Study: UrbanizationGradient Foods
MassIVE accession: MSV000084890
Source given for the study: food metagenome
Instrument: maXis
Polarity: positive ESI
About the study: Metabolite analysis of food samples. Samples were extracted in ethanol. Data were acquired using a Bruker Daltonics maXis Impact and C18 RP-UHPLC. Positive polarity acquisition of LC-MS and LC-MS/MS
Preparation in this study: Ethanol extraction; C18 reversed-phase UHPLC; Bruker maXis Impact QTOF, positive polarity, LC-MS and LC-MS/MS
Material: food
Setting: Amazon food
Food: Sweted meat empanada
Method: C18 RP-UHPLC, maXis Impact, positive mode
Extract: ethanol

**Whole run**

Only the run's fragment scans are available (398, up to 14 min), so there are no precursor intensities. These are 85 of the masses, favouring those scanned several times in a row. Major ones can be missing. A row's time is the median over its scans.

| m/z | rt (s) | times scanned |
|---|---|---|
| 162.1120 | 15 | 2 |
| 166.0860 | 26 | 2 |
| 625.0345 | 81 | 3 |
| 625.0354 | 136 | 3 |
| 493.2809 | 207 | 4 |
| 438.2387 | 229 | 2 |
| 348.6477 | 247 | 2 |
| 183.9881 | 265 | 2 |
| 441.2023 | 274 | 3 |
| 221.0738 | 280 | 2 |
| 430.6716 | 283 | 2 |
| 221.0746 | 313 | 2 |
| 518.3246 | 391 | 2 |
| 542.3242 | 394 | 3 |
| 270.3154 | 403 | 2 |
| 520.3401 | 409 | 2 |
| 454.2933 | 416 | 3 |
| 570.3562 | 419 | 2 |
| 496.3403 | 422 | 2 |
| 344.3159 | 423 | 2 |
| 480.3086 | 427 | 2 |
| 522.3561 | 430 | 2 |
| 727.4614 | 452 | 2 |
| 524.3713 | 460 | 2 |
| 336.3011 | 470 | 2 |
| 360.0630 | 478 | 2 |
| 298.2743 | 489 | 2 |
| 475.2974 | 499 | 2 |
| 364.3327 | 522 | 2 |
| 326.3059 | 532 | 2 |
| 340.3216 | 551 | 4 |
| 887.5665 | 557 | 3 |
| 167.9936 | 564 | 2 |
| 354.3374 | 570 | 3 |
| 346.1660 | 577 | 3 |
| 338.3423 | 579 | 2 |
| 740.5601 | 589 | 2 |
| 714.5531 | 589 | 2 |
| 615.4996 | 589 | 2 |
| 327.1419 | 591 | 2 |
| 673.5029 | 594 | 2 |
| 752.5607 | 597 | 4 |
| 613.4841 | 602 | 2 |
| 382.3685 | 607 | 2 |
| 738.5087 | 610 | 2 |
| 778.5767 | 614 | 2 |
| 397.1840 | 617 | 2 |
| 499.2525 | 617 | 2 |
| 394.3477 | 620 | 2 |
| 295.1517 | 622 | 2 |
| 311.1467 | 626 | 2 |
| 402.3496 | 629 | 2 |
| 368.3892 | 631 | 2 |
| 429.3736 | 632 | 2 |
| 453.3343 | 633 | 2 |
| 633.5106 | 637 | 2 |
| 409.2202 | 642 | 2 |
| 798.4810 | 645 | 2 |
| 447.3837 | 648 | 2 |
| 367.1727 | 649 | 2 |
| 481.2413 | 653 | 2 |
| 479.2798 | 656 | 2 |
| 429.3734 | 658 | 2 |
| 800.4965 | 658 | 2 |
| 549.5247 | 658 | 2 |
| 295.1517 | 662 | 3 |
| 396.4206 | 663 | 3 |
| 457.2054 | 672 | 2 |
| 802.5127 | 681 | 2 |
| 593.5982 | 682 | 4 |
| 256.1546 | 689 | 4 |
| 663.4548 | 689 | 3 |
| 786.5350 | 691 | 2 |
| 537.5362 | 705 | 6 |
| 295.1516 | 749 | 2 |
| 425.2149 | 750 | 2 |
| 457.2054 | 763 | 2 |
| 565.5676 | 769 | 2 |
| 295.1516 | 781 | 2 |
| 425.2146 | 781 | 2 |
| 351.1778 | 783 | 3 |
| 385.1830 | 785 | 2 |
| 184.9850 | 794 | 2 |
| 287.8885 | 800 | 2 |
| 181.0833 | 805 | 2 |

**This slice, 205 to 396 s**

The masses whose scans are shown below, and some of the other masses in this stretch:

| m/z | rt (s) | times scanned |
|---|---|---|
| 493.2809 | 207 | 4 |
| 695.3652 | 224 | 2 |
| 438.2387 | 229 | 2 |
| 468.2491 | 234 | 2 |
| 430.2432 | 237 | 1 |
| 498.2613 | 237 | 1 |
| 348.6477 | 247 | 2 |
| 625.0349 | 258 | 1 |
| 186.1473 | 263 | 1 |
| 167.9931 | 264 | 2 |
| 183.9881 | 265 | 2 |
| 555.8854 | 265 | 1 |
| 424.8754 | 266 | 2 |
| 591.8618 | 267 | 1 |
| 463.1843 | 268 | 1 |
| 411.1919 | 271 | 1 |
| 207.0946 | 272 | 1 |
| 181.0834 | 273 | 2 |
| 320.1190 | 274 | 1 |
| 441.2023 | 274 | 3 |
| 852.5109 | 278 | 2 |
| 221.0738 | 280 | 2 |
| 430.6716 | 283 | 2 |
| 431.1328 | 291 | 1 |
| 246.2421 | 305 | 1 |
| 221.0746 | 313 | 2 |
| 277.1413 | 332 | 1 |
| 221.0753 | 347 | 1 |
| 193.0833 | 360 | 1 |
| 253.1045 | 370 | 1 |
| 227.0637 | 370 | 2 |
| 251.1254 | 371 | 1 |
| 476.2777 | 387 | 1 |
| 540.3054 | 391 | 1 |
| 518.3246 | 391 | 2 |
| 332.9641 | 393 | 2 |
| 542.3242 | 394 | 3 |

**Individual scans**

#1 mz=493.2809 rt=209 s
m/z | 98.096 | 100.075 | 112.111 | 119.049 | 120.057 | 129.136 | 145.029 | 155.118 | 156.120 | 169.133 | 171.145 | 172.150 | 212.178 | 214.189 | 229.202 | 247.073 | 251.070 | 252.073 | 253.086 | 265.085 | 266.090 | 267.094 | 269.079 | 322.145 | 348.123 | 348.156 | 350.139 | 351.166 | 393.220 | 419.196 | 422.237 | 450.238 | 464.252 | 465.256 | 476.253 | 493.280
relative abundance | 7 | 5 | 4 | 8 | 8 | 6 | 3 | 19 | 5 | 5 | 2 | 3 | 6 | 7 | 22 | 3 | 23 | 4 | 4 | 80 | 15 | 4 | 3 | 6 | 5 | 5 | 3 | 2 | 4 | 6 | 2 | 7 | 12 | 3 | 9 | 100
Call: Tentatively O=C1C2c3cc(ccc3OC2c2ccc(O)cc2)C2CC(O)=NCCCN1CCCCNCCCN2 or a related isomer (C28H36N4O4, [M+H]+).
Annotated peaks:
  493.280 C28H37N4O4+ (precursor)
  476.253 C28H34N3O4+ loss of NH3
  464.252 C27H34N3O4+ loss of CH3N
  450.238 C26H32N3O4+ loss of C2H5N
  419.196 C25H27N2O4+ loss of C3H10N2
  348.123 C21H18NO4+
  269.079 C16H13O4+
  265.085 C17H13O3+
  253.086 C16H13O3+
  251.070 C16H11O3+
  229.202 C11H25N4O+
  169.133 C9H17N2O+
  155.118 C8H15N2O+
  119.049 C8H7O+
  112.111 C7H14N+
  100.075 C5H10NO+
  98.096 C6H12N+
Ranked candidates for C28H36N4O4 [M+H]+:
  O=C1C2c3cc(ccc3OC2c2ccc(O)cc2)C2CC(O)=NCCCN1CCCCNCCCN2 0.35
  O=C1CC2NCCCNCCCCN(CCCN1)C(=O)C=Cc1ccc(O)c(c1)Oc1ccc2cc1 0.12
  O=C1CC2NCCCNCCCCN(CCCN1)C(=O)C1c3c(cccc32)OC1c1ccc(O)cc1 0.11
  O=C1CC2NCCCCNCCCN(CCCN1)C(=O)C1c3cc2ccc3OC1c1ccc(O)cc1 0.06
  something else 0.36

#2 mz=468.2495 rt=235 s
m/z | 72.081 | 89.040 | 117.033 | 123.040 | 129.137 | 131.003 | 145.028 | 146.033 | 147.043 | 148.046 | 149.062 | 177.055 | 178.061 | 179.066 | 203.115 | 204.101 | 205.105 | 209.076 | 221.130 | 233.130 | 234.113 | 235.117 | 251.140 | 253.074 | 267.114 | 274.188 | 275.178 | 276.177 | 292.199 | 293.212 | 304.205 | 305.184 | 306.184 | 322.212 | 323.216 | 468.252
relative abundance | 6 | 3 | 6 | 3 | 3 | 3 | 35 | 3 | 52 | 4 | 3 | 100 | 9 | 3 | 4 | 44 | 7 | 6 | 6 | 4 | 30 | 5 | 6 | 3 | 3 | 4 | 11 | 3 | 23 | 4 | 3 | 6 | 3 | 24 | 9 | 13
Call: Tentatively COc1cc(C=CC(=O)NCCCCN(CCCN)C(=O)C=Cc2ccc(O)cc2)ccc1O or a related isomer (C26H33N3O5, [M+H]+). Likely class: Cinnamic acids and derivatives.
Annotated peaks:
  468.252 C26H34N3O5+ (precursor)
  322.212 C17H28N3O3+
  305.184 C17H25N2O3+
  293.212 C18H29O3+
  275.178 C21H23+
  234.113 C13H16NO3+
  204.101 C12H14NO2+
  178.061 C8H8N3O2+
  177.055 C10H9O3+
  147.043 C9H7O2+
  145.028 C9H5O2+
  117.033 C8H5O+
  72.081 C4H10N+
Ranked candidates for C26H33N3O5 [M+H]+:
  COc1cc(C=CC(=O)NCCCCN(CCCN)C(=O)C=Cc2ccc(O)cc2)ccc1O 0.12
  COc1cc(C=CC(=O)NCCCCNCCCNC(=O)C=Cc2ccc(O)cc2)ccc1O 0.11
  COc1cc(C=CC(=O)N(CCCCN)CCCNC(=O)C=Cc2ccc(O)cc2)ccc1O 0.10
  COc1cc(C=CC(=O)NCCCNCCCCNC(=O)C=Cc2ccc(O)cc2)ccc1O 0.05
  something else 0.62

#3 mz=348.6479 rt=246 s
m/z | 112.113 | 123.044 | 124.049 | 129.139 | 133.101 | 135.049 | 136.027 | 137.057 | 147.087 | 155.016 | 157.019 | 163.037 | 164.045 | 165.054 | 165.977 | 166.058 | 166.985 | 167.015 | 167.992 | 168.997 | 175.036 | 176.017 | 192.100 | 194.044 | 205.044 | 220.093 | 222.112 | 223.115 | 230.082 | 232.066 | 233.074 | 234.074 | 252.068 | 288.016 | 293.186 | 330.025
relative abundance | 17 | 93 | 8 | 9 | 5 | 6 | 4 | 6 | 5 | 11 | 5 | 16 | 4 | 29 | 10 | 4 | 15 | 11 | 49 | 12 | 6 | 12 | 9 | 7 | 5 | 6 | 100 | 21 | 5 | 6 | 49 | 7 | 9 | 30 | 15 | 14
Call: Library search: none. No formula scored well. By mass alone: 133.101 C10H13+, 129.139 C7H17N2+, 112.113 C7H14N+.

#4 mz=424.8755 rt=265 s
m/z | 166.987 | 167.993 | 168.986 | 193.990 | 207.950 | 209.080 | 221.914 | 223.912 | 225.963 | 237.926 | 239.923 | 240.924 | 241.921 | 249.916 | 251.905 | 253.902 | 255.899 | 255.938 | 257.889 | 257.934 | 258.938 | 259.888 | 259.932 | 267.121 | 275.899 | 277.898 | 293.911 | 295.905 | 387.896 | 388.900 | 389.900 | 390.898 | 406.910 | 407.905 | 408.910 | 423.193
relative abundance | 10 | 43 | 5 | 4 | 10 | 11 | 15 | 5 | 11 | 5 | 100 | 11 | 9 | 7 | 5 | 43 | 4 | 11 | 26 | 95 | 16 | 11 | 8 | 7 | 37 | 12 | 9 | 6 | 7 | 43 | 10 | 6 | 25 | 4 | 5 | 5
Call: Likely inorganic or metal-containing ion.

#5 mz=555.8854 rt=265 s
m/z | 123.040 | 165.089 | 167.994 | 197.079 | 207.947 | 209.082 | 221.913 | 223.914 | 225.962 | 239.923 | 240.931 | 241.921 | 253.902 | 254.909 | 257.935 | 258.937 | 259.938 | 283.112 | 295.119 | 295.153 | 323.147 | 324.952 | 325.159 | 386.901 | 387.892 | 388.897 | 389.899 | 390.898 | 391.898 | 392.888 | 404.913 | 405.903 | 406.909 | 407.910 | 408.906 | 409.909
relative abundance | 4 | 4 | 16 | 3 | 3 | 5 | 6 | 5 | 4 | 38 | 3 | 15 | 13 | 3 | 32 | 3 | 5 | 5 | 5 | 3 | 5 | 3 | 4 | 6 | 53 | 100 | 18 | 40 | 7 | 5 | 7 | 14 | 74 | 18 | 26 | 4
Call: Likely inorganic or metal-containing ion.

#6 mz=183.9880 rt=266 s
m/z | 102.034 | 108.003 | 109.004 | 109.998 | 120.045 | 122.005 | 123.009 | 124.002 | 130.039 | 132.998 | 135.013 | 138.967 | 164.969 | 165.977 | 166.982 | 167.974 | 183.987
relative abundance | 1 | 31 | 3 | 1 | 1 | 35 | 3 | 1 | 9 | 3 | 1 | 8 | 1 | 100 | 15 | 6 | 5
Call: [M+H]+ of C7H5NOS2; best candidate, uncertain: 2-hydroxysulfanyl-1,3-benzothiazole, OSc1nc2ccccc2s1.
Annotated peaks:
  183.987 C7H6NOS2+ (precursor)
  165.977 C7H4NS2+ loss of H2O
  122.005 C6H4NS+ loss of CH2OS
  108.003 C6H4S+•
Ranked candidates for C7H5NOS2 [M+H]+:
  2-hydroxysulfanyl-1,3-benzothiazole, OSc1nc2ccccc2s1 0.60
  something else 0.40

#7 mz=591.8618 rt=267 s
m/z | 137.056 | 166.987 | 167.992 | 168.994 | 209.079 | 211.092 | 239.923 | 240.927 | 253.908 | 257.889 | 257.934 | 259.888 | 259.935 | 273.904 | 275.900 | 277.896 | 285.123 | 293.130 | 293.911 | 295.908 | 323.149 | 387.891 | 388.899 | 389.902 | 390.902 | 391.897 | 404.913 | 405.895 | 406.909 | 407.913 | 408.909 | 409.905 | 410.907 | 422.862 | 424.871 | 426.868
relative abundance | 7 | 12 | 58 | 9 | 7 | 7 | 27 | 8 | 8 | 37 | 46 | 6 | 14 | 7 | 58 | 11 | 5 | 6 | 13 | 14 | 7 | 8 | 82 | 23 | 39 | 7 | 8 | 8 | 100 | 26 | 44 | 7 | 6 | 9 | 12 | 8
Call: Likely inorganic or metal-containing ion.

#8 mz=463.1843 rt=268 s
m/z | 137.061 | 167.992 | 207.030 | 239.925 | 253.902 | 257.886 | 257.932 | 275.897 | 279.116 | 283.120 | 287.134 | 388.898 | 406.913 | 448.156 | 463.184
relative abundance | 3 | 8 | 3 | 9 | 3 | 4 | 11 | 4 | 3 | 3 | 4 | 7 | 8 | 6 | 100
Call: The ion is C24H28N2NaO6+. Another ion of the same compound would help confirm this.

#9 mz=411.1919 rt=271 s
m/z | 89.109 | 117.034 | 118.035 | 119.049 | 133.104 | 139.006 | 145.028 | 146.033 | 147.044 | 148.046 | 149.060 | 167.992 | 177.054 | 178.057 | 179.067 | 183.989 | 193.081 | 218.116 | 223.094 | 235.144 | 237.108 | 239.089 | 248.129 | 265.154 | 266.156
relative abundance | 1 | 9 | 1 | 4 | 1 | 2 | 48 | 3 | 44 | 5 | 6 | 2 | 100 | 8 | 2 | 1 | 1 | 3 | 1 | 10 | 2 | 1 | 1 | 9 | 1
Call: [M+H]+ of C23H26N2O5, probably COc1cc(C=CC(=O)NCCCCNC(=O)C=Cc2ccc(O)cc2)ccc1O.
Annotated peaks:
  265.154 C14H21N2O3+
  235.144 C13H19N2O2+ (piece *NCCCCNC(=O)C=Cc1ccc(O)cc1)
  177.054 C10H9O3+ feruloyl acylium
  149.060 C9H9O2+
  147.044 C9H7O2+ coumaroyl acylium
  145.028 C9H5O2+
  119.049 C8H7O+ (piece *C=Cc1ccc(O)cc1)
  117.034 C8H5O+
Ranked candidates for C23H26N2O5 [M+H]+:
  COc1cc(C=CC(=O)NCCCCNC(=O)C=Cc2ccc(O)cc2)ccc1O 0.72
  Coumaroyl feruloylputrescine, COc1cc(C=CC(=O)N(CCCCN)C(=O)C=Cc2ccc(O)cc2)ccc1O 0.04
  something else 0.24

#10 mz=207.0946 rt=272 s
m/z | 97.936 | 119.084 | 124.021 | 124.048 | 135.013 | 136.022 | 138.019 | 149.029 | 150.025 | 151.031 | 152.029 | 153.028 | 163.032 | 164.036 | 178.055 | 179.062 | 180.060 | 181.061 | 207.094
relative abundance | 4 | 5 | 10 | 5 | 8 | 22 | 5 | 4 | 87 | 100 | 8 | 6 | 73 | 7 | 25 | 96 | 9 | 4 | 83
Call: [M+H]+ of C11H14N2S; best candidate, uncertain: N,N-diethyl-1,3-benzothiazol-2-amine, CCN(CC)c1nc2ccccc2s1.
Annotated peaks:
  207.094 C11H15N2S+ (precursor)
  179.062 C9H11N2S+ loss of C2H4
  178.055 C9H10N2S+•
  163.032 C8H7N2S+ loss of C3H8
  151.031 C7H7N2S+ loss of C4H8
  150.025 C7H6N2S+•
  136.022 C7H6NS+ loss of C4H9N
  124.021 C6H6NS+ loss of C5H9N
Ranked candidates for C11H14N2S [M+H]+:
  N,N-diethyl-1,3-benzothiazol-2-amine, CCN(CC)c1nc2ccccc2s1 0.66
  something else 0.34

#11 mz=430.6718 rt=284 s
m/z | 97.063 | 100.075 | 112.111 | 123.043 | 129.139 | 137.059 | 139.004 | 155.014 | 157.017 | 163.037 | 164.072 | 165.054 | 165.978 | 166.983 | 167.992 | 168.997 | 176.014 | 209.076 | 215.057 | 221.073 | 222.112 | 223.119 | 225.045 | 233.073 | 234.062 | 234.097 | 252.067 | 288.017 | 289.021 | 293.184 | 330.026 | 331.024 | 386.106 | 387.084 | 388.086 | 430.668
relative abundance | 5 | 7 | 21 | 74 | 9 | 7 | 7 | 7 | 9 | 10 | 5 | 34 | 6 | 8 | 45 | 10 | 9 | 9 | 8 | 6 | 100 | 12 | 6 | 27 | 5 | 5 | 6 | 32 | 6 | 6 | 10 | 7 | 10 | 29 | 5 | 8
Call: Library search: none. No formula scored well. By mass alone: 129.139 C7H17N2+, 112.111 C7H14N+.

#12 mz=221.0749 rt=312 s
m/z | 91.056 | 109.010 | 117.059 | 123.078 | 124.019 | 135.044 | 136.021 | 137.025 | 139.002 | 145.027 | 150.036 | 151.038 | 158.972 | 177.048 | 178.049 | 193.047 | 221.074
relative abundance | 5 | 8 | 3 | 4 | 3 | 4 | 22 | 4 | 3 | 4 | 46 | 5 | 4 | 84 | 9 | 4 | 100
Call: [M+H]+ of C11H12N2OS, probably 2-(4-Morpholinyl)benzothiazole, c1ccc2sc(N3CCOCC3)nc2c1. A better scan would help confirm this.
Annotated peaks:
  221.074 C11H13N2OS+ (precursor)
  177.048 C9H9N2S+ loss of C2H4O
  136.021 C7H6NS+ (piece *c1nc2ccccc2s1)
  109.010 C6H5S+
Ranked candidates for C11H12N2OS [M+H]+:
  2-(4-Morpholinyl)benzothiazole, c1ccc2sc(N3CCOCC3)nc2c1 0.77
  something else 0.23

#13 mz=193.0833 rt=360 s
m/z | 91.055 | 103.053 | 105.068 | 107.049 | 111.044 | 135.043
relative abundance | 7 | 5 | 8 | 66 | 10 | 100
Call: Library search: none. Candidate ion formulas, none certain: C9H14NaO3+, score 0.10.

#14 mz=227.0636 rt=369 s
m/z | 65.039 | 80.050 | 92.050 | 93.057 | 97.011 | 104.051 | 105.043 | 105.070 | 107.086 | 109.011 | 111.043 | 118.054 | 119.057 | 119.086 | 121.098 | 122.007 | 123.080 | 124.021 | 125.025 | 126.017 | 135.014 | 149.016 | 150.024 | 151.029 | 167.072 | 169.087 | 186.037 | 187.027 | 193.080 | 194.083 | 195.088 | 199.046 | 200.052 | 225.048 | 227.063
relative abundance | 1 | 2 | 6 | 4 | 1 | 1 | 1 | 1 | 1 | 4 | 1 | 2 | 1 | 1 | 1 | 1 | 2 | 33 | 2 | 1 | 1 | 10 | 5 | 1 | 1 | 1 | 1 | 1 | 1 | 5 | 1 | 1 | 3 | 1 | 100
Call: [M+H]+ of C13H10N2S; best candidate, uncertain: N-phenyl-1,3-benzothiazol-2-amine, c1ccc(Nc2nc3ccccc3s2)cc1.
Annotated peaks:
  227.063 C13H11N2S+ (precursor)
  200.052 C12H10NS+ loss of HCN
  194.083 C13H10N2+•
  150.024 C7H6N2S+•
  149.016 C7H5N2S+ loss of C6H6
  124.021 C6H6NS+
  109.011 C6H5S+
  93.057 C6H7N+•
  92.050 C6H6N+
  80.050 C5H6N+
Ranked candidates for C13H10N2S [M+H]+:
  N-phenyl-1,3-benzothiazol-2-amine, c1ccc(Nc2nc3ccccc3s2)cc1 0.56
  something else 0.44

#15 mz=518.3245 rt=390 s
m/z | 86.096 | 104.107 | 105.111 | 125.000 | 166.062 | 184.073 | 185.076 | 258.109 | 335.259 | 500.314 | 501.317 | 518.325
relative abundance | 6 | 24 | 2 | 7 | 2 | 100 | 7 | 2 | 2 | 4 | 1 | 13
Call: Level 3: LPC 18:3 | C26H48NO7P | [M+H]+.
Annotated peaks:
  518.325 C26H49NO7P+ (precursor)
  500.314 C26H47NO6P+ loss of H2O
  184.073 C5H15NO4P+
  125.000 C2H6O4P+
  104.107 C5H14NO+
  86.096 C5H12N+

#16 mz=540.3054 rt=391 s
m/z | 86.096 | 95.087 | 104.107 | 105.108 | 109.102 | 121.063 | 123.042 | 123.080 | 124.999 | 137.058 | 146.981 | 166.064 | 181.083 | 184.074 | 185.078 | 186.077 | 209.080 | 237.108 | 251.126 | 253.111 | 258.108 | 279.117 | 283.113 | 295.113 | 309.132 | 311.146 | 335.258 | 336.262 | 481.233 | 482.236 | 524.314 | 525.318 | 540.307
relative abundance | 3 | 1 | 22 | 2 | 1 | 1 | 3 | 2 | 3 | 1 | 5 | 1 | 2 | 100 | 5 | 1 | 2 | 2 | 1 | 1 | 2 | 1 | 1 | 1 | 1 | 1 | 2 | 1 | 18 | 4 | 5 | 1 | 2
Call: Appears at about the same time as scan 15, and the two masses fit one molecule, C26H48NO7P, as [M+H]+ there and [M+Na]+ here. So this ion is probably C26H48NNaO7P+.
Annotated peaks:
  540.307 C26H48NNaO7P+ (precursor)
  481.233 C23H39NaO7P+ loss of C3H9N
  146.981 C2H5NaO4P+
  104.107 C5H14NO+

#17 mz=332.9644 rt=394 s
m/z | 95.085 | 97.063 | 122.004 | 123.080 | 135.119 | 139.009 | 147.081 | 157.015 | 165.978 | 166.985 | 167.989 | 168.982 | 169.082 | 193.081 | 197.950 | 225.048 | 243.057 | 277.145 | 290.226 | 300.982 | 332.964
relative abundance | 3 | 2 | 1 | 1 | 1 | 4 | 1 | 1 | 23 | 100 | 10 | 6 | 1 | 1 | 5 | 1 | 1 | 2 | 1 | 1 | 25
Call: Likely inorganic or metal-containing ion. A better scan would help confirm this.

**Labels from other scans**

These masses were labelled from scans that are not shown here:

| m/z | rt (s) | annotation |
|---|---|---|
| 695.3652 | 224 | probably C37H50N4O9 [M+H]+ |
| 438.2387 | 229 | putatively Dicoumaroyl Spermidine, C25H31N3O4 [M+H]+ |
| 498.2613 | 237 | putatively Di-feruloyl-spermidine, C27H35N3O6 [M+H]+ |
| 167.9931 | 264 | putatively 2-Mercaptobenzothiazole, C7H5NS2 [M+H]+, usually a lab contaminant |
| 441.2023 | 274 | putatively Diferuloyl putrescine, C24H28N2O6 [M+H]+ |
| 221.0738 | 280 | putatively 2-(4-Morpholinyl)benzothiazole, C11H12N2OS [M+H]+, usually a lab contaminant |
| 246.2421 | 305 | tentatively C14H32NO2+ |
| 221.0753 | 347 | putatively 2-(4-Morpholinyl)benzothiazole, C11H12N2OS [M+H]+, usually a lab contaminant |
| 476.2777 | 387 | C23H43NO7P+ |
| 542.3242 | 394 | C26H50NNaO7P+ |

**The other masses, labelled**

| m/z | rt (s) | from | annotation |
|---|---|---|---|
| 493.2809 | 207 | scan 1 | tentatively O=C1C2c3cc(ccc3OC2c2ccc(O)cc2)C2CC(O)=NCCCN1CCCCNCCCN2 or an isomer, C28H36N4O4 [M+H]+ |
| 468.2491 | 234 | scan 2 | tentatively COc1cc(C=CC(=O)NCCCCN(CCCN)C(=O)C=Cc2ccc(O)cc2)ccc1O or an isomer, C26H33N3O5 [M+H]+ |
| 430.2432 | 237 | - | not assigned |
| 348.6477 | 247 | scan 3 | not assigned |
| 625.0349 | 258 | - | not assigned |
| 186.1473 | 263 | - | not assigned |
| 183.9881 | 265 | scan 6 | tentatively 2-hydroxysulfanyl-1,3-benzothiazole, C7H5NOS2 [M+H]+, usually a lab contaminant |
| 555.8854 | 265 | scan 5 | probably an inorganic or metal-containing ion |
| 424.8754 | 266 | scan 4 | probably an inorganic or metal-containing ion |
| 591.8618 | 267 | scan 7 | probably an inorganic or metal-containing ion |
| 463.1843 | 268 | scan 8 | probably C24H28N2NaO6+ |
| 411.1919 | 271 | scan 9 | likely COc1cc(C=CC(=O)NCCCCNC(=O)C=Cc2ccc(O)cc2)ccc1O, C23H26N2O5 [M+H]+ |
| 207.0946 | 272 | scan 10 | tentatively N,N-diethyl-1,3-benzothiazol-2-amine, C11H14N2S [M+H]+, usually a lab contaminant |
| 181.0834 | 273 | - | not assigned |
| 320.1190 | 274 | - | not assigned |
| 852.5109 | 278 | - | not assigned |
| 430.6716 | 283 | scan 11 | not assigned |
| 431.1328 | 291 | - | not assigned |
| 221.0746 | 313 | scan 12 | likely 2-(4-Morpholinyl)benzothiazole, C11H12N2OS [M+H]+, usually a lab contaminant |
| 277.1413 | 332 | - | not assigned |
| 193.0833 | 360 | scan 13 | not assigned |
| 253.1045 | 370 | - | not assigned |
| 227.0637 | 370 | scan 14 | tentatively N-phenyl-1,3-benzothiazol-2-amine, C13H10N2S [M+H]+, usually a lab contaminant |
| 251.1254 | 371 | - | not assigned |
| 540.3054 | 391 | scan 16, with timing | probably [M+Na]+ of the molecule that gives 518.3246 (LPC 18:3) |
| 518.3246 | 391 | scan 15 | LPC 18:3, C26H48NO7P [M+H]+ |
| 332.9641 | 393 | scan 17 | probably an inorganic or metal-containing ion |

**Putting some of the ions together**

- At 391 s, 2 masses probably come from one molecule, LPC 18:3 (C26H48NO7P): 518.3246 [M+H]+ and 540.3054 [M+Na]+.